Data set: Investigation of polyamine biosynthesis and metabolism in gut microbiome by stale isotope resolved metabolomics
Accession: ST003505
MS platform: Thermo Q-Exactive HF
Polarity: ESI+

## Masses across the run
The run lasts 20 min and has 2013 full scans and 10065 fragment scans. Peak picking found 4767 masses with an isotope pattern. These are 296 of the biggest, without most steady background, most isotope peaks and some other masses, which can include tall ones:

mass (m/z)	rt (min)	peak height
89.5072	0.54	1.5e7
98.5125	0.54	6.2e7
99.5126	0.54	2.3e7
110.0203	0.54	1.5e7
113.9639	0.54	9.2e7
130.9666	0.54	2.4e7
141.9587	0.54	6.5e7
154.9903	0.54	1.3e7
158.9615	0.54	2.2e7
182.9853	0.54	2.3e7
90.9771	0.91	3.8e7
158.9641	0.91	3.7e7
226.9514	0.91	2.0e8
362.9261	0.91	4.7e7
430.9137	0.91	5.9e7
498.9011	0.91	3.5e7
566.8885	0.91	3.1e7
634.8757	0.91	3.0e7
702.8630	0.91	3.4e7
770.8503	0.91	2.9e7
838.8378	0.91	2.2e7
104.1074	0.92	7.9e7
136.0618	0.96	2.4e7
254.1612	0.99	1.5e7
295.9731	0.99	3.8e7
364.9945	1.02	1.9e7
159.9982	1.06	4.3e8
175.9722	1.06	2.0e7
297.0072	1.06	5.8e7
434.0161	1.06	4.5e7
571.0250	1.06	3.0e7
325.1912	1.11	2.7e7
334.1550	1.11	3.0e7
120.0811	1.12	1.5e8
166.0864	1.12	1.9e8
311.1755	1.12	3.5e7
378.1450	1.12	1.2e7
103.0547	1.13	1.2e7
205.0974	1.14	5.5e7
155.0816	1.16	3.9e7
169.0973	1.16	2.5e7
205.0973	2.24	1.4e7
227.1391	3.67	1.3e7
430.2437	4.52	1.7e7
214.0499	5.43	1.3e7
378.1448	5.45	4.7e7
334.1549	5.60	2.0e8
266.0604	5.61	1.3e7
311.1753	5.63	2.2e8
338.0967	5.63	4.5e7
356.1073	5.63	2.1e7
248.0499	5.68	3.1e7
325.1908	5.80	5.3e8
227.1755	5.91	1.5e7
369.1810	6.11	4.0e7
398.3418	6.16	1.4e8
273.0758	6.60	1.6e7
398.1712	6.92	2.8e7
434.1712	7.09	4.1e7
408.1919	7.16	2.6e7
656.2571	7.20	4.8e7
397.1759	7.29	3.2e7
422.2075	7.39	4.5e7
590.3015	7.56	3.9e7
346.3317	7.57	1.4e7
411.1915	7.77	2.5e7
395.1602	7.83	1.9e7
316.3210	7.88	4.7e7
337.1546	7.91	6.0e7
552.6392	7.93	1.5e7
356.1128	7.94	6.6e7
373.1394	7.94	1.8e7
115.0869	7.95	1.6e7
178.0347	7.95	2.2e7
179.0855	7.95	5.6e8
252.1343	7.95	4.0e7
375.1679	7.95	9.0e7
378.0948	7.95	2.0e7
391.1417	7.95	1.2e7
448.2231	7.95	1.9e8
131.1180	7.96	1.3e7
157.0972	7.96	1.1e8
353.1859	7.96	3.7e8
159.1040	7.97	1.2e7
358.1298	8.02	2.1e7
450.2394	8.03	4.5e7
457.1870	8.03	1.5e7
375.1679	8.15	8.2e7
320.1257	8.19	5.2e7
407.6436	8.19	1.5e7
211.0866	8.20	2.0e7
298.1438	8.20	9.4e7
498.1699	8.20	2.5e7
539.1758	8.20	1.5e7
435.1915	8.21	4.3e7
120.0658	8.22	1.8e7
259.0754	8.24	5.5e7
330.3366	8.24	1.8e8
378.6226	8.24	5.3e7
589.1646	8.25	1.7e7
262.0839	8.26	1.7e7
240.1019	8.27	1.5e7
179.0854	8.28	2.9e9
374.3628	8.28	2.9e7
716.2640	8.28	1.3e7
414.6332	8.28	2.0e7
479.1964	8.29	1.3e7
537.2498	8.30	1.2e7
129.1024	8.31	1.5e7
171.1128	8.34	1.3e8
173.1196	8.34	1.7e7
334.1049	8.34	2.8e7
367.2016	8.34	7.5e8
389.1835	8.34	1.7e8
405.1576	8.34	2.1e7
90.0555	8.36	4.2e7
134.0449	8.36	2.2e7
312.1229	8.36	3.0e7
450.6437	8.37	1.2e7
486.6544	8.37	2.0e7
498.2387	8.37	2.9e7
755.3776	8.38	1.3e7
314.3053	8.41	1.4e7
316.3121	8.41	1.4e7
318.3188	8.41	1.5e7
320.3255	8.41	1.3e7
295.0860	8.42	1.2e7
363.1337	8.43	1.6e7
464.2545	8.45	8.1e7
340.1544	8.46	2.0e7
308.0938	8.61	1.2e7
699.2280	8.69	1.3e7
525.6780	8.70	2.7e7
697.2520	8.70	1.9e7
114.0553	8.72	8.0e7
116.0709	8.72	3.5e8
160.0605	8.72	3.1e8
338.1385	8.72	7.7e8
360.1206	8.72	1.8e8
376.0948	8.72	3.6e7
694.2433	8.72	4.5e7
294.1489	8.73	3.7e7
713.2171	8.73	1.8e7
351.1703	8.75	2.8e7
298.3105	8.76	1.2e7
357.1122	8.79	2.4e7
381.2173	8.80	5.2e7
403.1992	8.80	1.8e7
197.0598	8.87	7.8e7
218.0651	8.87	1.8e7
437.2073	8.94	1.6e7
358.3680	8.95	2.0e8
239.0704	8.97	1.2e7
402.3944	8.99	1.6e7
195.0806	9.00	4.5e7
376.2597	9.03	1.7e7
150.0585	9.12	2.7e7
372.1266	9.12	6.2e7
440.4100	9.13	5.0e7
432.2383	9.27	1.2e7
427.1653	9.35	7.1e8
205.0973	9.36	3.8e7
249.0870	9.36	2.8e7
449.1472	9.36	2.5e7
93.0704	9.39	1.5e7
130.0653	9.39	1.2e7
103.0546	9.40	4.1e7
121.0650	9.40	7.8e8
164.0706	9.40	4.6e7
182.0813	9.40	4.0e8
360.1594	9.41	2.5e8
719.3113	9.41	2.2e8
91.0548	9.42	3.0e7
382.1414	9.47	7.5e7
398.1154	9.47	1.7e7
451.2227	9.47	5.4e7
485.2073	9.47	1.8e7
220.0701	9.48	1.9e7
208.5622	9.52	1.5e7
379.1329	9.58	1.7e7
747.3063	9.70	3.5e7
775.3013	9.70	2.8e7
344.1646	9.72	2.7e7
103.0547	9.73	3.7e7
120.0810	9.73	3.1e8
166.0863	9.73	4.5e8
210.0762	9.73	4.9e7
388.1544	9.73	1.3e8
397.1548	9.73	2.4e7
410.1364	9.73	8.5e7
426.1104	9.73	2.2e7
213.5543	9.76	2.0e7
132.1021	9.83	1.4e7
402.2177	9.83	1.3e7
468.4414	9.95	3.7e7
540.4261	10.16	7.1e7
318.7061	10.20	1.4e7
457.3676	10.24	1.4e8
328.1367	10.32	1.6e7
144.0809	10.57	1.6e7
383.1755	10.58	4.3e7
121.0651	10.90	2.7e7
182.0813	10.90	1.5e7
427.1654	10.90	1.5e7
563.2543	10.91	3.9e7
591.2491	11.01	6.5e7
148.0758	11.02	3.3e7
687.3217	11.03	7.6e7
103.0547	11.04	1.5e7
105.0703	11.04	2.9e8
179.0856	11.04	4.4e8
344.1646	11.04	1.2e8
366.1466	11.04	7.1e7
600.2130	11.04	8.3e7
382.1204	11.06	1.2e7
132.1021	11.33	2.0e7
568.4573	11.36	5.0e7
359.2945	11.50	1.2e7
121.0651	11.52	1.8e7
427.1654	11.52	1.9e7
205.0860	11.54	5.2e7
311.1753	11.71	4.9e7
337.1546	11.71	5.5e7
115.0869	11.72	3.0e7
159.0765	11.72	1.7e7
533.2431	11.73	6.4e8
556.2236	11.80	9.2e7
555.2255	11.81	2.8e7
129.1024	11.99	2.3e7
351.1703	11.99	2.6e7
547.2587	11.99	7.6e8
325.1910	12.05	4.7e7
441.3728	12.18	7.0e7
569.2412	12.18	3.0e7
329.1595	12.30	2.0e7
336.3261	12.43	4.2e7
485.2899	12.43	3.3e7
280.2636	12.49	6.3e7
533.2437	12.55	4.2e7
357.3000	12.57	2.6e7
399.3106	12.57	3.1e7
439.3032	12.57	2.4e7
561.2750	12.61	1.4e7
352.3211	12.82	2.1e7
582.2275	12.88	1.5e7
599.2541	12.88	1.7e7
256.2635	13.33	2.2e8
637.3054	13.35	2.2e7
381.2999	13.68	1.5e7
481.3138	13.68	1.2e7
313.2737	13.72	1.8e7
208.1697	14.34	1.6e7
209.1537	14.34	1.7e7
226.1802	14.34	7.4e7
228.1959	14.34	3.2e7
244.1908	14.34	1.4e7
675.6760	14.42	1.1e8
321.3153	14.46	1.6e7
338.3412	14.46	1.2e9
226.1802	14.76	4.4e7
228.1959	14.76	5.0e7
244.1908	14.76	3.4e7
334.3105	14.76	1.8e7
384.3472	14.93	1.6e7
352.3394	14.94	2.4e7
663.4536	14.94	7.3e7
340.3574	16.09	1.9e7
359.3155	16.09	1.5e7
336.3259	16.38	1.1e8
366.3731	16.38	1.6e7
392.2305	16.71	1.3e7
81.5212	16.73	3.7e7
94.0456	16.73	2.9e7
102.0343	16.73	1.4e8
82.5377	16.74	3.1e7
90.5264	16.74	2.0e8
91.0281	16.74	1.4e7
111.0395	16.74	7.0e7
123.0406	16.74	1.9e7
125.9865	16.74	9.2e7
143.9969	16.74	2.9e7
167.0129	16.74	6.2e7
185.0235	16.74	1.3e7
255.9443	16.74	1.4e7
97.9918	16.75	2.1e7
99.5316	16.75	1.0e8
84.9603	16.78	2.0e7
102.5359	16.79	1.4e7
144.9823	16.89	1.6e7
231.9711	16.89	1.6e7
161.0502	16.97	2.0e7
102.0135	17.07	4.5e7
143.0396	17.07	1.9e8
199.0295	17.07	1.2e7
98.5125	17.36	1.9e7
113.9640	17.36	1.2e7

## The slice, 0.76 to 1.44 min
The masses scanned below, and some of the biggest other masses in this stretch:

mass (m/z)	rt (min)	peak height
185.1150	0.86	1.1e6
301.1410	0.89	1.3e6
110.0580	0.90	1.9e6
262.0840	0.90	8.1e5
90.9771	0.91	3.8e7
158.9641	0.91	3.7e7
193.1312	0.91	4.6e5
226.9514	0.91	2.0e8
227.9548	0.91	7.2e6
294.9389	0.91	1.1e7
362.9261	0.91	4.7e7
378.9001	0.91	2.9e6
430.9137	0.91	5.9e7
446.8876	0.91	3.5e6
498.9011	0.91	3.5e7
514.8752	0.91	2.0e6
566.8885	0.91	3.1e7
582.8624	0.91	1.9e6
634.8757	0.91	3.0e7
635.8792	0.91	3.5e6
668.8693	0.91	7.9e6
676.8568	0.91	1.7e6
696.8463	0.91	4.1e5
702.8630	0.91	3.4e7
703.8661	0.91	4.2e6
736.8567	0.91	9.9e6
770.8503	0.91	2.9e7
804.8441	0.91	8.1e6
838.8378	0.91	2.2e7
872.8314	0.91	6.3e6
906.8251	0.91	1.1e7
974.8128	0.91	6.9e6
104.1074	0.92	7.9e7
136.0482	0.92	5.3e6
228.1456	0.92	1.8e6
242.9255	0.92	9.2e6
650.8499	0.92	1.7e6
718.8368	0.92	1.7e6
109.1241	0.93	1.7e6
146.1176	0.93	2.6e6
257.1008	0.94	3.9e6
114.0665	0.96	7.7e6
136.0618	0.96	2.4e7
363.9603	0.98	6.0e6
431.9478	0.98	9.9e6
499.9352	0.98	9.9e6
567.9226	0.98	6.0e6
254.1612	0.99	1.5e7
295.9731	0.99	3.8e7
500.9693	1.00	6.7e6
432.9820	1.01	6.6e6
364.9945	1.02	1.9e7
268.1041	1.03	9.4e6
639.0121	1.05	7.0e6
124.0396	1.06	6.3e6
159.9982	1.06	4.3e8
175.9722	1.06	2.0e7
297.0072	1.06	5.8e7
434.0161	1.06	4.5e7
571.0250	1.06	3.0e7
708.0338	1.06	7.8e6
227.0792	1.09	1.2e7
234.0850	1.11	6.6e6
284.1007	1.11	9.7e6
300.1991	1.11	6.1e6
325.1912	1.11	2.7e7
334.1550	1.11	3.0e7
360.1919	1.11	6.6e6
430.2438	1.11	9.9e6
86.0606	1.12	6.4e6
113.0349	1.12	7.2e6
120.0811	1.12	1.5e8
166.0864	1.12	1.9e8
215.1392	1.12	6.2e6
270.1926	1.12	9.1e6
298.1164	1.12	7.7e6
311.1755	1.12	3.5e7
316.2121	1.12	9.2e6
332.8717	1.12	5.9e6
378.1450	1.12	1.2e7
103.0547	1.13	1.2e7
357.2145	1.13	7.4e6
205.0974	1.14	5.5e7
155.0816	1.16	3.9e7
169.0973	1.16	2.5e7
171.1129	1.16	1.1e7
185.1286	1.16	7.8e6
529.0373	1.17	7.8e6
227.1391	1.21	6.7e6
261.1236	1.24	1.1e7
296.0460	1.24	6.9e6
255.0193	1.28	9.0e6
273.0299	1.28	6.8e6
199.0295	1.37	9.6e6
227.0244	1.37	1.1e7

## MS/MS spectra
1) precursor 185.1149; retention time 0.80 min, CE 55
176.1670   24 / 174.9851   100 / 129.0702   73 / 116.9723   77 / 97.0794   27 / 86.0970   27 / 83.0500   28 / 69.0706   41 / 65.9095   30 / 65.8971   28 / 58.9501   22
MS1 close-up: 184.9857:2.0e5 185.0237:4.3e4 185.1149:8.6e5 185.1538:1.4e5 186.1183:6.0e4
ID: Formula: undetermined. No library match.

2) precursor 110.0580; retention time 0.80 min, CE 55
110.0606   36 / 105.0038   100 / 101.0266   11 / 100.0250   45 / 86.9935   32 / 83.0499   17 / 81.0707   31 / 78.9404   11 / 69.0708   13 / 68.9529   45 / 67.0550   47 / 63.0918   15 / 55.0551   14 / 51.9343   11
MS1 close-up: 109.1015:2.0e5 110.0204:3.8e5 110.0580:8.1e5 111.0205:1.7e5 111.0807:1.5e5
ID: Ion formula probably C6H8NO+. Much of the strong signal is not assigned to this ion.

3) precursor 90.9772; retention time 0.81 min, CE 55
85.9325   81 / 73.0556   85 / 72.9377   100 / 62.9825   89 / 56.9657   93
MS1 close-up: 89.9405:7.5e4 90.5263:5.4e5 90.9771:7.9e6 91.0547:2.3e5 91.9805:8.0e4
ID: Reads as salt cluster ion.

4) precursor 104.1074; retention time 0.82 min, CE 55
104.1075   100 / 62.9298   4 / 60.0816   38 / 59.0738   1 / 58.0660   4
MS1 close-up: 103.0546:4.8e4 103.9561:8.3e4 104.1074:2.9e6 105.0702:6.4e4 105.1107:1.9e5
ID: C5H14NO, seen as [M]+; assigned to Choline, C[N+](C)(C)CCO. Likely class: Organonitrogen compounds.
Chance of each structure for C5H14NO [M]+: Choline, C[N+](C)(C)CCO, p=0.93; other, p=0.07
Assigned peaks: 58.0660: C3H8N+ dimethyliminium; 60.0816: C3H10N+ protonated trimethylamine; 104.1075: C5H14NO+ (precursor)

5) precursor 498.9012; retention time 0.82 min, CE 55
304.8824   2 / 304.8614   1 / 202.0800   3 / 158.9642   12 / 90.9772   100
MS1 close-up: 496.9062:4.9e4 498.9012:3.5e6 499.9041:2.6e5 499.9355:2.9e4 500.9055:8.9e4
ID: Reads as salt cluster ion.

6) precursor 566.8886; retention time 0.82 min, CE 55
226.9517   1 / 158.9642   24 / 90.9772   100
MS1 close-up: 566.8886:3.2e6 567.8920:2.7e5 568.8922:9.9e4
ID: Reads as salt cluster ion.

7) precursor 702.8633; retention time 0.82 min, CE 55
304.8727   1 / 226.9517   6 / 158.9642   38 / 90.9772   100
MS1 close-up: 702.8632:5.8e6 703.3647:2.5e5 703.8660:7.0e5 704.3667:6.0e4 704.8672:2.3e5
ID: Reads as salt cluster ion.

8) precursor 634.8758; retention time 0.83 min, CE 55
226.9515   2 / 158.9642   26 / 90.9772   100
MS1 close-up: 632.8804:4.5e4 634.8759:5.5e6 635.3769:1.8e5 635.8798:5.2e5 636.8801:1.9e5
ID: Reads as salt cluster ion.

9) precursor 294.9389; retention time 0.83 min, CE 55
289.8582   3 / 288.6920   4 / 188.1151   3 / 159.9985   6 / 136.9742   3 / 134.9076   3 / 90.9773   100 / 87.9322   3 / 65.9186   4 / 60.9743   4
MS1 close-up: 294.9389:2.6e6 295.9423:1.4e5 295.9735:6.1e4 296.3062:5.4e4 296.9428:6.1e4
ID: Reads as salt cluster ion.

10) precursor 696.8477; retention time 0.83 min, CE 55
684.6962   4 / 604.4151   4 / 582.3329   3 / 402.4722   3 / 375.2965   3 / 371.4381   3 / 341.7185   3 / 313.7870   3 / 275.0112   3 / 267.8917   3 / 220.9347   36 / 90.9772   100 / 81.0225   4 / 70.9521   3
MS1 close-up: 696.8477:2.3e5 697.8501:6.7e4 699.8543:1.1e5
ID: Reads as inorganic or metal-containing ion.

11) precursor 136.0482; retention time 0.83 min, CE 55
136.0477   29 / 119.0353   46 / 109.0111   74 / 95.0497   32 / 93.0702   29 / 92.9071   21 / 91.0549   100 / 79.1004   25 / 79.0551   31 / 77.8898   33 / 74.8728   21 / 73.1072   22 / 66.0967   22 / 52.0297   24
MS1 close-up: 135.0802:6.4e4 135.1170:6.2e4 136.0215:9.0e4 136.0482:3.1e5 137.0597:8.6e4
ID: Composition C4H7N3NaO+; not identified further. Another ion of the same compound would help confirm this.

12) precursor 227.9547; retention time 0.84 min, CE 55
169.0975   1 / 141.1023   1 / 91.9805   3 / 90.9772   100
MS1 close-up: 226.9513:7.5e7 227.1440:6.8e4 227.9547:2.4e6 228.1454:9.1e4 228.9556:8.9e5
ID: Reads as inorganic or metal-containing ion.

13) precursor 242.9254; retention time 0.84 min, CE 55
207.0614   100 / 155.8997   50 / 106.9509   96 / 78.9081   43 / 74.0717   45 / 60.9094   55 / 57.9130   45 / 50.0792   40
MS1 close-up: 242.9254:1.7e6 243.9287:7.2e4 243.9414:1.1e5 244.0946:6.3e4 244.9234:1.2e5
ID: Reads as inorganic or metal-containing ion.

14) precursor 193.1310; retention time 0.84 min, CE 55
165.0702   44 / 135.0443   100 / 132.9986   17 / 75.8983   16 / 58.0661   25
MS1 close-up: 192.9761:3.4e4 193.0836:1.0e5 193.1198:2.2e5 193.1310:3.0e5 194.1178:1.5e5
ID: Ion formula probably C9H18N2NaO+. Another ion of the same compound would help confirm this. Much of the strong signal is not assigned to this ion. The spectrum may be mixed.

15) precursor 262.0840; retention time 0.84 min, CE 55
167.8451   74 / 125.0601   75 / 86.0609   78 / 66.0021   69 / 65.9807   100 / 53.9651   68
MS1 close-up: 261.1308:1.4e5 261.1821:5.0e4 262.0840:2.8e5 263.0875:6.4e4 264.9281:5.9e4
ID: Composition C12H17KNO3+; not identified further. Another ion of the same compound would help confirm this. Much of the strong signal is not assigned to this ion.

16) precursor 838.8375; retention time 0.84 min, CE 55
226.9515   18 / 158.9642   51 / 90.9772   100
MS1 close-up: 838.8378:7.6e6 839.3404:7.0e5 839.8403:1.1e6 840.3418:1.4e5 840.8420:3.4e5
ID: Reads as salt cluster ion.

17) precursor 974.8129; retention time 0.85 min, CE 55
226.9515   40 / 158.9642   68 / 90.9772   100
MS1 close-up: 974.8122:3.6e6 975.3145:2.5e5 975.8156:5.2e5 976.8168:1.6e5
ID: Reads as salt cluster ion.

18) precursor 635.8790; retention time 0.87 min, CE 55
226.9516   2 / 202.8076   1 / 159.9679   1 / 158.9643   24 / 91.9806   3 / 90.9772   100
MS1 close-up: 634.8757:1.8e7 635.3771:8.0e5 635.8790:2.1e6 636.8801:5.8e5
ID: Reads as inorganic or metal-containing ion.

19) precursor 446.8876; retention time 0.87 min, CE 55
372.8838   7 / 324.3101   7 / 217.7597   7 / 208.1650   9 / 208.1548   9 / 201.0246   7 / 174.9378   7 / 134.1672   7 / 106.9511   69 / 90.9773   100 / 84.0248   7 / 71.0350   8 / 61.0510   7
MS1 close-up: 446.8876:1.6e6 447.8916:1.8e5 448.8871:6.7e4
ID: Reads as inorganic or metal-containing ion.

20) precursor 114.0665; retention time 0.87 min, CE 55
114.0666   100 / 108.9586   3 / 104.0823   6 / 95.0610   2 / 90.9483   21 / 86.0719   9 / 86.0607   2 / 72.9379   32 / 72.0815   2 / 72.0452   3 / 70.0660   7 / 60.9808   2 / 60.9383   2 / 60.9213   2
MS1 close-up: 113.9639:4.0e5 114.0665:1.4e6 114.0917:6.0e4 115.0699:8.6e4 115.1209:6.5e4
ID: [M+H]+ of C4H7N3O; best candidate, uncertain: Creatinine, CN1CC(=O)NC1=N.

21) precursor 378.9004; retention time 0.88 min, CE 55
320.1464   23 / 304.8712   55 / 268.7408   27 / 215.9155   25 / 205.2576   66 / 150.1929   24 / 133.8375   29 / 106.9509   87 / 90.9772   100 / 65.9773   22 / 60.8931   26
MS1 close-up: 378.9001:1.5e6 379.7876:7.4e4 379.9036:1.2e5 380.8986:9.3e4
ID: Reads as inorganic or metal-containing ion.

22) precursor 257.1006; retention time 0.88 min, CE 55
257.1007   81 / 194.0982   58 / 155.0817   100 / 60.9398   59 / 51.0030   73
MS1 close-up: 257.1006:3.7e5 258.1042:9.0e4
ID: Composition C11H14N4NaO2+; not identified further. Another ion of the same compound would help confirm this. Much of the strong signal is not assigned to this ion.

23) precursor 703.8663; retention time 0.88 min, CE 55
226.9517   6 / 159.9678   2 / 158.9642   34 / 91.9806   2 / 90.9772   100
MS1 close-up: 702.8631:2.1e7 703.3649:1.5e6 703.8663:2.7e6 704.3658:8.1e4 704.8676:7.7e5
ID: Probably not a sample metabolite as such: salt cluster ion, C2H17NO17SNa15+.

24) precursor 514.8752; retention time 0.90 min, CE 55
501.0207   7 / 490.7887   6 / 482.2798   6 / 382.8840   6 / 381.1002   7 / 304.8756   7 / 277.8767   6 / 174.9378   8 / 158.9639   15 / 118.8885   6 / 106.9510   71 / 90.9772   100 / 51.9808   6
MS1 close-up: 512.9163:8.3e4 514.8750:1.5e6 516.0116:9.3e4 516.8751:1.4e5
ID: Reads as inorganic or metal-containing ion.

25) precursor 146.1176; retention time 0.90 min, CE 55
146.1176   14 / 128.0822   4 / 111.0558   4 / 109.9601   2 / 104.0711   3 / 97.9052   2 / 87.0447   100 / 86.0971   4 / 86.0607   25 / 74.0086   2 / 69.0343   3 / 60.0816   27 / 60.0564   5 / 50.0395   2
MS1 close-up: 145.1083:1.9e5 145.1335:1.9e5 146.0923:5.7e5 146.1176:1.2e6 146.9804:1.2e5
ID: [M]+ of C7H16NO2; best candidate, uncertain: Deoxycarnitine, C[N+](C)(C)CCCC(=O)O.
Chance of each structure for C7H16NO2 [M]+: Deoxycarnitine, C[N+](C)(C)CCCC(=O)O, p=0.59; Acetylcholine, CC(=O)OCC[N+](C)(C)C, p=0.10; other, p=0.31
Assigned peaks: 60.0816: C3H10N+ loss of C4H6O2; 86.0607: C4H8NO+ loss of C3H8O; 86.0971: C5H12N+ loss of C2H4O2; 87.0447: C4H7O2+ loss of C3H9N; 146.1176: C7H16NO2+ (precursor)

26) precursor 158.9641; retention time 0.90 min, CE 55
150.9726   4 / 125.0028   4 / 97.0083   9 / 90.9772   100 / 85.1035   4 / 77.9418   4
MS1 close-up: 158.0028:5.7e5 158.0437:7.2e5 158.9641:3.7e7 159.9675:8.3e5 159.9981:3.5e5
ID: Reads as salt cluster ion.

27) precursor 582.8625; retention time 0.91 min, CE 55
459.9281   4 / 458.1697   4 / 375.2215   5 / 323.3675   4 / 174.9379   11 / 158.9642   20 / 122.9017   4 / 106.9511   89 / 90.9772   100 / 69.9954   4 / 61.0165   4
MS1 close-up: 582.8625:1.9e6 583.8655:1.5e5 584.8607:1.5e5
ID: Reads as inorganic or metal-containing ion.

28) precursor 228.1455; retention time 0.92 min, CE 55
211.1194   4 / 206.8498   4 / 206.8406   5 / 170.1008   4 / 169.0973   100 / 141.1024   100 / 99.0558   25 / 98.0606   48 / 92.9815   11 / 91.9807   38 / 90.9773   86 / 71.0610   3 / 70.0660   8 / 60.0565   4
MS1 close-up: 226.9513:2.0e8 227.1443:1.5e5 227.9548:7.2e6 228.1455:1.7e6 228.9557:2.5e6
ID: Ion formula probably C9H18N5O2+. The spectrum may be mixed.
Assigned peaks: 70.0660: C4H8N+ loss of C5H10N4O2; 98.0606: C5H8NO+ loss of C4H10N4O; 99.0558: C4H7N2O+ loss of C5H11N3O; 141.1024: C7H13N2O+ loss of C2H5N3O; 169.0973: C8H13N2O2+ loss of CH5N3

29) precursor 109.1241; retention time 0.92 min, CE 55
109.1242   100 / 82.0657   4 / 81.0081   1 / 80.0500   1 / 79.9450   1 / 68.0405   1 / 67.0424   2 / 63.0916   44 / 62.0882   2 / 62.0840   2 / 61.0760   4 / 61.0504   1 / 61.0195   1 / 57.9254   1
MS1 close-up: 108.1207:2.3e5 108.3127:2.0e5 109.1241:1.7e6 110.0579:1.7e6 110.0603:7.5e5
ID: Formula: undetermined. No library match.

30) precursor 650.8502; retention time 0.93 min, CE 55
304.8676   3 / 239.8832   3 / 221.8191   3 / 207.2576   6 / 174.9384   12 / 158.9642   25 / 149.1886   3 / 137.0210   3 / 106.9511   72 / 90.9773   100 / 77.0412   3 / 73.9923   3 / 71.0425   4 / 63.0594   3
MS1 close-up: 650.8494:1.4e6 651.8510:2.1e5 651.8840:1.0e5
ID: Reads as inorganic or metal-containing ion.

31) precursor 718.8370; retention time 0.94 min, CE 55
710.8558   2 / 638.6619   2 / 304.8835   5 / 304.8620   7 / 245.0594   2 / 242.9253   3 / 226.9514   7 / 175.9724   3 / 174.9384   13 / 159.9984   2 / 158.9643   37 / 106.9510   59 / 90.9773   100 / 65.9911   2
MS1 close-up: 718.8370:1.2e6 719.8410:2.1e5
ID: Probably not a sample metabolite as such: salt cluster ion, C10H10O20Na10K+.

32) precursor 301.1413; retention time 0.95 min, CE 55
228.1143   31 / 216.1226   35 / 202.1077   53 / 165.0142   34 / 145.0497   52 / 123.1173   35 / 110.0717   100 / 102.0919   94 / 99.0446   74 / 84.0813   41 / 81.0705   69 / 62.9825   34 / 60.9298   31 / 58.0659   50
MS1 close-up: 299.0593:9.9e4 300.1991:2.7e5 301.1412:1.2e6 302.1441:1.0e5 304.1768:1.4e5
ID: Small ions: 123.1173 C9H15+, 110.0717 C5H8N3+, 102.0919 C5H12NO+, 99.0446 C5H7O2+, 84.0813 C5H10N+, 81.0705 C6H9+. Commonly read as 110.0717 (histidine immonium), 84.0813 (lysine or pipecolate immonium), though other structures fit. Formula: undetermined. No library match.

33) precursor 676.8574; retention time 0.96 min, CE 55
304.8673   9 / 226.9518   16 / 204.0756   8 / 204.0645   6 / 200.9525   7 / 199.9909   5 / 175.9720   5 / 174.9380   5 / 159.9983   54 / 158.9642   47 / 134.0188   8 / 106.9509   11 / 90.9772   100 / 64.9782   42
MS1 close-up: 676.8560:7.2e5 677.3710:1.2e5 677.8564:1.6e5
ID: Reads as inorganic or metal-containing ion.

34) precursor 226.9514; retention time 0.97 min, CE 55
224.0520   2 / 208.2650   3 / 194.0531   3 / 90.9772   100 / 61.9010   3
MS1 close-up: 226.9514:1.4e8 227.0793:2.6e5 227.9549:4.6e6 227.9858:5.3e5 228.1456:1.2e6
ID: Reads as salt cluster ion.

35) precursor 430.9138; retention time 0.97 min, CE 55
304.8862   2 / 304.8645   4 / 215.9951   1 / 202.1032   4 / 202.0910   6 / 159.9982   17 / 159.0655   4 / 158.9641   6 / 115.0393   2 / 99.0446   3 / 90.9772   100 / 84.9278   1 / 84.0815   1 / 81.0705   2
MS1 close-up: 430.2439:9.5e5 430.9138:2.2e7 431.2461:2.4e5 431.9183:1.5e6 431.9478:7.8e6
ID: Reads as salt cluster ion. This scan alone may not settle the call.

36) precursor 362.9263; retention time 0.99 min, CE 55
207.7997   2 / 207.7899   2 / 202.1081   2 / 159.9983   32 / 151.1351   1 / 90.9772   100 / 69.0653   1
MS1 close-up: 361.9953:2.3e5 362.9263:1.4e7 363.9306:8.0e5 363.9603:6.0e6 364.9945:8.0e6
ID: Reads as salt cluster ion. This scan alone may not settle the call.

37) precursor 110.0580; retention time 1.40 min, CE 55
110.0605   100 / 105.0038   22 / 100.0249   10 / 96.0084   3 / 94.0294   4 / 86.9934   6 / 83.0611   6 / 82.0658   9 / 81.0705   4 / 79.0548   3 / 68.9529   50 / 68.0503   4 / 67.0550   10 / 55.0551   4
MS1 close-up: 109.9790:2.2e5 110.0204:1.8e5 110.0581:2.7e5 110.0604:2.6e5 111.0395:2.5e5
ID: Likely formula C6H7NO ([M+H]+, ion C6H8NO+). The spectrum may be mixed.

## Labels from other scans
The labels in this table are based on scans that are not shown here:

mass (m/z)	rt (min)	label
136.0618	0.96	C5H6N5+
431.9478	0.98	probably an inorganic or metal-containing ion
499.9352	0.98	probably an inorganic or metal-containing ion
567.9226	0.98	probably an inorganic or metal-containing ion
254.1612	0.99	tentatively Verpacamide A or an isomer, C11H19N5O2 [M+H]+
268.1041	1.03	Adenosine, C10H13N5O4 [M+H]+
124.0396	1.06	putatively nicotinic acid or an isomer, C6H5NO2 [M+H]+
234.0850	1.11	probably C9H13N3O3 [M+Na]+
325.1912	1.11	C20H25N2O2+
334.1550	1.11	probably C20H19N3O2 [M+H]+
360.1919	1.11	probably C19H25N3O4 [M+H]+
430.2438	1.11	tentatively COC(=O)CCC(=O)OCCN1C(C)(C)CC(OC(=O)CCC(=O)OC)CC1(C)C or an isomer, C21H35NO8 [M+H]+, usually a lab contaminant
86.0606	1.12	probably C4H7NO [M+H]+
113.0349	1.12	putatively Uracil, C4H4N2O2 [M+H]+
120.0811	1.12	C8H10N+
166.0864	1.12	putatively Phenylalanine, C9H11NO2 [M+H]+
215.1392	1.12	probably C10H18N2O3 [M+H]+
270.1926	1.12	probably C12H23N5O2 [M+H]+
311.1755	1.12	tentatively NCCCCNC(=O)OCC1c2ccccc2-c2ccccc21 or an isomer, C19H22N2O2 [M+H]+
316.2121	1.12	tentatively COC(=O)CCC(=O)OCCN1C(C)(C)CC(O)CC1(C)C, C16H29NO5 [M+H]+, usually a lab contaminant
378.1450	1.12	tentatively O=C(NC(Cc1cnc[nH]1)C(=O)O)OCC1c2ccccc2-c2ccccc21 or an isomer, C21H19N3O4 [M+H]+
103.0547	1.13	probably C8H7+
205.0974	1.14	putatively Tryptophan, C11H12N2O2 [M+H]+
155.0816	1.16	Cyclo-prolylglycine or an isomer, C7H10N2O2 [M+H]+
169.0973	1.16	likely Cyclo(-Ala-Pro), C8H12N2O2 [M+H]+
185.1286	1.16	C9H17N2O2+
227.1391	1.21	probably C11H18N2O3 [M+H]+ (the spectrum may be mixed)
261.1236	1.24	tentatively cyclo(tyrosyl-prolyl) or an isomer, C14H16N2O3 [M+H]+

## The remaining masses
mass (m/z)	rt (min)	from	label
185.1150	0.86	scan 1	unknown
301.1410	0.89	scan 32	unknown
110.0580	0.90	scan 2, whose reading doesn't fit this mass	unknown
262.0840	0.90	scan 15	probably C12H17KNO3+ (the spectrum may be mixed)
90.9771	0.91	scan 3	probably a salt cluster ion
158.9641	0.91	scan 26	probably a salt cluster ion
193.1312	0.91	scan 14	tentatively C9H18N2NaO+ (the spectrum may be mixed)
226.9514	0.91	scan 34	probably a salt cluster ion
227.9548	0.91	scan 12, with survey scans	probably an isotope peak of 226.9514
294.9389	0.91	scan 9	probably a salt cluster ion
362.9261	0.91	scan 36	probably a salt cluster ion
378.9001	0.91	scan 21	probably an inorganic or metal-containing ion
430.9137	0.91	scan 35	probably a salt cluster ion
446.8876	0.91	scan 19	probably an inorganic or metal-containing ion
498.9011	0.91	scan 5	probably a salt cluster ion
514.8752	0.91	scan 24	probably an inorganic or metal-containing ion
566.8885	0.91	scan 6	probably a salt cluster ion
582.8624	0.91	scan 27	probably an inorganic or metal-containing ion
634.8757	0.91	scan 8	probably a salt cluster ion
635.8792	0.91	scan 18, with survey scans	probably an isotope peak of 634.8757
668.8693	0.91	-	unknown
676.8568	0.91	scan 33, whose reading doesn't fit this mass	unknown
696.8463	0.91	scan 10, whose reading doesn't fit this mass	unknown
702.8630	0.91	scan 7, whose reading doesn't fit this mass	unknown
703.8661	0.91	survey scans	probably an isotope peak of 702.8630
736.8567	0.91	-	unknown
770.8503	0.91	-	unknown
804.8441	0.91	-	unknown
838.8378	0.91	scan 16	probably a salt cluster ion
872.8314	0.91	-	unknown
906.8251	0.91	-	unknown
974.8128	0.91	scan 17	probably a salt cluster ion
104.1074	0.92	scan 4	Choline, C5H14NO [M]+
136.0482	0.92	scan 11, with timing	probably [M+Na]+ of the molecule that gives 114.0665 (tentatively Creatinine)
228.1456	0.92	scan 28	tentatively C9H18N5O2+ (the spectrum may be mixed)
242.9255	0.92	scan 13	probably an inorganic or metal-containing ion
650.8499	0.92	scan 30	probably an inorganic or metal-containing ion
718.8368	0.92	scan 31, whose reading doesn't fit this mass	unknown
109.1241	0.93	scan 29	unknown
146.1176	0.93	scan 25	tentatively Deoxycarnitine, C7H16NO2 [M]+
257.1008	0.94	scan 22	probably C11H14N4NaO2+ (the spectrum may be mixed)
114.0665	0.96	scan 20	tentatively Creatinine, C4H7N3O [M+H]+
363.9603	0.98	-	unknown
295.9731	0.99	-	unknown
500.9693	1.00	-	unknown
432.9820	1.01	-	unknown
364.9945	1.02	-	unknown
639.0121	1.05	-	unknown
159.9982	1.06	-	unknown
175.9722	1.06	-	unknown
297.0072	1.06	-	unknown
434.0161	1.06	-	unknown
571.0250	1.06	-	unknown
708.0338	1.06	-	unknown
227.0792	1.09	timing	probably [M+Na]+ of the molecule that gives 205.0974 (putatively Tryptophan)
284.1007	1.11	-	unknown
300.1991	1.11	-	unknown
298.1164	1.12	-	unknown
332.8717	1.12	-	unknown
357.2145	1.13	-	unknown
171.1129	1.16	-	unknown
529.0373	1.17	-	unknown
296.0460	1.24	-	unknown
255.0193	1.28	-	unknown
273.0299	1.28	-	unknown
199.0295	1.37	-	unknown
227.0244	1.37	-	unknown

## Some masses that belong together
- At 0.96 min, 2 masses probably come from one molecule, tentatively Creatinine (C4H7N3O): 114.0665 [M+H]+ and 136.0482 [M+Na]+.
- At 1.14 min, 2 masses probably come from one molecule, putatively Tryptophan (C11H12N2O2): 205.0974 [M+H]+ and 227.0792 [M+Na]+.